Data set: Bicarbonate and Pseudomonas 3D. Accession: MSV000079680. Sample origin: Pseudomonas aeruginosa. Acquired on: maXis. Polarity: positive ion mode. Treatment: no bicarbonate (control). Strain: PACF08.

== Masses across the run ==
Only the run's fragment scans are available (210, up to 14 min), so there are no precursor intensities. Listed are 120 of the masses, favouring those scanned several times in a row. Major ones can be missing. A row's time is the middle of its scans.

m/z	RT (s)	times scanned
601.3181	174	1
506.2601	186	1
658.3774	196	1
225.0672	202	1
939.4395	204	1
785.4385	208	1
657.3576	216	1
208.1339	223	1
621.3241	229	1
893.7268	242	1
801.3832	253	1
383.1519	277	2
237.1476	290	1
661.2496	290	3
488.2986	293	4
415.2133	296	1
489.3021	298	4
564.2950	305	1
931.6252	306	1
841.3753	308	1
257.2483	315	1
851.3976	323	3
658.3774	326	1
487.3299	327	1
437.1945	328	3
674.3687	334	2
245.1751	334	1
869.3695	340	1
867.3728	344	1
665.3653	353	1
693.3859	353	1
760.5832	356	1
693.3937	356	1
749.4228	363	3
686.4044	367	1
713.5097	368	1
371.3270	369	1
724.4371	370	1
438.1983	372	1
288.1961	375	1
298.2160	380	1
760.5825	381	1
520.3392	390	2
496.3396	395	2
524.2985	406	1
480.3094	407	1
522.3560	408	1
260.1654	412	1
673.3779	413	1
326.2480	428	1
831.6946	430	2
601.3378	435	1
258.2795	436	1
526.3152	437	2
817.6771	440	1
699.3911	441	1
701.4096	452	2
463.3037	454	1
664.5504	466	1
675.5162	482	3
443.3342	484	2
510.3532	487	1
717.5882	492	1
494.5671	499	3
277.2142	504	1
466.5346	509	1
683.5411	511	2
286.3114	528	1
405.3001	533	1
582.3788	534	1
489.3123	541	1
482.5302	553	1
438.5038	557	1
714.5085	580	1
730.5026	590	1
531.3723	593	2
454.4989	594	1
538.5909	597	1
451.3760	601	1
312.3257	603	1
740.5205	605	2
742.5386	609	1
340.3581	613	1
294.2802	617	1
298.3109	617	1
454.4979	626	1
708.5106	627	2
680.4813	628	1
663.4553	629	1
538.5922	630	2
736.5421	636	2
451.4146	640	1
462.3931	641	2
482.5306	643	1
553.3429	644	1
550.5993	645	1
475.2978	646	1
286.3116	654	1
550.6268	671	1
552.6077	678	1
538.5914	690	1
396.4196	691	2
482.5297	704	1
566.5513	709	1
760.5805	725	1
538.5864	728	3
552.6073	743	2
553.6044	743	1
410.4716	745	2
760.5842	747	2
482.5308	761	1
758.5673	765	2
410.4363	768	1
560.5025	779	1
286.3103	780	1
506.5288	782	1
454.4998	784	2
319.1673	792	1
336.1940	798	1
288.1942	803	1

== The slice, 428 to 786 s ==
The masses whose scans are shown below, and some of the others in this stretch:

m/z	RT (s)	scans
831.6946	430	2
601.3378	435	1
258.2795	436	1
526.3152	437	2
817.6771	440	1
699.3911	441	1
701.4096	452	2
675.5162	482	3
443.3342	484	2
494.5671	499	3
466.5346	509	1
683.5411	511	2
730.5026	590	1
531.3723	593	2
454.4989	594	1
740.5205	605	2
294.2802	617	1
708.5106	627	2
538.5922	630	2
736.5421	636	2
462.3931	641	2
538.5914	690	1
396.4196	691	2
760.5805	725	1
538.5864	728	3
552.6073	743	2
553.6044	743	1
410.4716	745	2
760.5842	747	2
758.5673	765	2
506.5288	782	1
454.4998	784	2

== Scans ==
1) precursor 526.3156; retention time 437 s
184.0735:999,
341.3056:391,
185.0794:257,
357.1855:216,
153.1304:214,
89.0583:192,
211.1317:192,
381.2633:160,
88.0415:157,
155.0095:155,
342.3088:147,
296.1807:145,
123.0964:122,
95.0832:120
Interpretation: Tentatively the lipid LPS 18:0 (C24H48NO9P, [M+H]+). A better scan would help confirm this. (p = 0.67).
Peak assignments:
- 381.2633 C22H37O5+
- 341.3056 C21H41O3+
- 211.1317 C12H19O3+
- 184.0735 C5H15NO4P+
- 155.0095 C3H8O5P+
- 89.0583 C4H9O2+

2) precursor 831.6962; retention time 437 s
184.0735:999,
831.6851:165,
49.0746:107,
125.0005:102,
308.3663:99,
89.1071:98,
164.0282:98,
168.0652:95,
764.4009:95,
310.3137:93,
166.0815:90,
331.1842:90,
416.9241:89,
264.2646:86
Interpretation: Tentatively the lipid SM 42:1;O3 (C47H95N2O7P, [M+H]+). (p = 0.58).
Peak assignments:
- 831.6851 precursor
- 184.0735 C5H15NO4P+
- 168.0652 C8H10NO3+
- 125.0005 C2H6O4P+
- 89.1071 C4H13N2+

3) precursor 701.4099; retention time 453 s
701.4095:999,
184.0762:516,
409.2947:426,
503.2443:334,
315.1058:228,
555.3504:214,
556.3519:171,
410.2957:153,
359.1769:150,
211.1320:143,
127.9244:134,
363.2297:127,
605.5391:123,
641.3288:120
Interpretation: Mass differences fit C6H10O4 to 555.3504.

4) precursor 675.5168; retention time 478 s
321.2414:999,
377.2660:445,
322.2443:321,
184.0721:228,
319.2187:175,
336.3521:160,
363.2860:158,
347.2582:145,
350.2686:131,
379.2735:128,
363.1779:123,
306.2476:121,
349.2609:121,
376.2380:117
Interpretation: Not annotated.

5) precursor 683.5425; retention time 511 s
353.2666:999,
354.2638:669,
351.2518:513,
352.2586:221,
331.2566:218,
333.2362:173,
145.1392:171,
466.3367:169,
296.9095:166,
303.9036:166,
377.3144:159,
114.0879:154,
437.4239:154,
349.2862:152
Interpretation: Composition C38H76NaO8+; not identified further. A better scan would help confirm this.

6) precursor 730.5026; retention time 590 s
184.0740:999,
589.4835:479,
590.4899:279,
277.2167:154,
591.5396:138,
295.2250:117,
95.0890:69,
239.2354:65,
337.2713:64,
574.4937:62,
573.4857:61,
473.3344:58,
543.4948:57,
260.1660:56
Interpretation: Ion formula probably C39H73NO9P+. (p = 0.88). Likely class: Glycerophospholipids.
Peak assignments:
- 590.4899 C33H69NO5P+
- 589.4835 C37H65O5+
- 574.4937 C33H69NO4P+
- 573.4857 C37H65O4+
- 543.4948 C33H67O5+
- 337.2713 C21H37O3+
- 295.2250 C18H31O3+
- 277.2167 C18H29O2+
- 260.1660 C16H22NO2+
- 239.2354 C16H31O+

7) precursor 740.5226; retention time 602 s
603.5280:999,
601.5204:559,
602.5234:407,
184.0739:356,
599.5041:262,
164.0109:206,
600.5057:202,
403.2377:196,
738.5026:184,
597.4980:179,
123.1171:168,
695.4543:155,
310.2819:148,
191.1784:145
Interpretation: Ion formula probably C41H75NO8P+. (p = 0.82). Likely class: Glycerophospholipids.
Peak assignments:
- 601.5204 C39H69O4+
- 599.5041 C39H67O4+
- 597.4980 C36H70O4P+
- 403.2377 C24H36O3P+
- 191.1784 C14H23+
- 184.0739 C5H15NO4P+
- 164.0109 C4H7NO4P+
- 123.1171 C9H15+

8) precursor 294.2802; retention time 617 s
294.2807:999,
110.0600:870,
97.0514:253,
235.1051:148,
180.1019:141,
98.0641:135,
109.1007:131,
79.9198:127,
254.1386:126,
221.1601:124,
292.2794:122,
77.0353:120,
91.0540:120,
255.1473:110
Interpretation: Small ions: 109.1007 C8H13+, 91.0540 C7H7+. Formula candidates: C19H36NO+, score 0.42.

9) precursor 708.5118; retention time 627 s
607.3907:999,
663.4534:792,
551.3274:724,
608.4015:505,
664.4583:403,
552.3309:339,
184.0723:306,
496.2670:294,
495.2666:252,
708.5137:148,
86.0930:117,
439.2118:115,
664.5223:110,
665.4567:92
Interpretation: Mass differences fit CO2 to 664.5223, C2H7N to 663.4534.

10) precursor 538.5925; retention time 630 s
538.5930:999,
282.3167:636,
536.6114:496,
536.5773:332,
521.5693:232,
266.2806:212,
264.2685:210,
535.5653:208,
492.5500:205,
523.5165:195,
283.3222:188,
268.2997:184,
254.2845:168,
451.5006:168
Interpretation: Ion formula probably C36H76NO+.

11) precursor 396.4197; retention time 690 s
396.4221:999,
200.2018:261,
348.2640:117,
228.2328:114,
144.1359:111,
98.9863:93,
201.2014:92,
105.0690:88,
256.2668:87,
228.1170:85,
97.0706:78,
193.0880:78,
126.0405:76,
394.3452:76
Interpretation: Ion formula probably C26H54NO+.

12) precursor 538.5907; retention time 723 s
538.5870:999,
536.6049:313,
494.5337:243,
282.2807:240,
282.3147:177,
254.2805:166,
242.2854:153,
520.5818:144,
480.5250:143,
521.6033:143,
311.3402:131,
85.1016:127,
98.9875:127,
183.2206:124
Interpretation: Ion formula probably C36H76NO+. A better scan would help confirm this.

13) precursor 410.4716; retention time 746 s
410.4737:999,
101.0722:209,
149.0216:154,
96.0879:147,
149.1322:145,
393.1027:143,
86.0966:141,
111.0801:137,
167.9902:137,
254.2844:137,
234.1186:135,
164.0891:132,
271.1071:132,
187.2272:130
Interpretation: Ion formula probably C28H60N+. A better scan would help confirm this. Much of the strong signal is not assigned to this ion.

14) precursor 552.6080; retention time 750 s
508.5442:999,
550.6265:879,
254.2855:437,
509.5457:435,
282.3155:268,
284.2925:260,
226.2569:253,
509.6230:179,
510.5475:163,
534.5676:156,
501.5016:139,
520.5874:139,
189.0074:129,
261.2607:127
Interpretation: Ion formula probably C37H78NO+. Much of the strong signal is not assigned to this ion.

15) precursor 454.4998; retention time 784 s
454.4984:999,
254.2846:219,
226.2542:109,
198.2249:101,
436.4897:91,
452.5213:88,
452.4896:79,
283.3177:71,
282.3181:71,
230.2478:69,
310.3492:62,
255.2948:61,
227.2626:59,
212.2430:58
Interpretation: Ion formula probably C30H64NO+.

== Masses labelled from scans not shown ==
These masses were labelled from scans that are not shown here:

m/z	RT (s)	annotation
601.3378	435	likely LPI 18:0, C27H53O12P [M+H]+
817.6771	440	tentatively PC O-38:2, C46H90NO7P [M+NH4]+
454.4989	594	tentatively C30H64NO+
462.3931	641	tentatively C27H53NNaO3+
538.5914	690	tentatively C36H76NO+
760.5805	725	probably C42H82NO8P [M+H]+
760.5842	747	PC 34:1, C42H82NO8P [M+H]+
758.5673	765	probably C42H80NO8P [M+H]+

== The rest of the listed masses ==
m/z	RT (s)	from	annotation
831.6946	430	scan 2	tentatively SM 42:1;O3, C47H95N2O7P [M+H]+
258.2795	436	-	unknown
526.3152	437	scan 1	tentatively LPS 18:0, C24H48NO9P [M+H]+
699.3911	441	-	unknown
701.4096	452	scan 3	unknown
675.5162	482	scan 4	unknown
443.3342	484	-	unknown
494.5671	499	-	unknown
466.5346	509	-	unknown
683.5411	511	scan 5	probably C38H76NaO8+
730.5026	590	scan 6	tentatively C39H73NO9P+
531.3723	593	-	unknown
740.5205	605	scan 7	tentatively C41H75NO8P+
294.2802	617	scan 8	unknown
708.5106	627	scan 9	unknown
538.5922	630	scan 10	tentatively C36H76NO+
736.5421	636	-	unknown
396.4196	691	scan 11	tentatively C26H54NO+
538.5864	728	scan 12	tentatively C36H76NO+
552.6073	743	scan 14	tentatively C37H78NO+ (the spectrum may be mixed)
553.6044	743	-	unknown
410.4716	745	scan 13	tentatively C28H60N+ (the spectrum may be mixed)
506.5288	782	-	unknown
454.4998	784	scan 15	tentatively C30H64NO+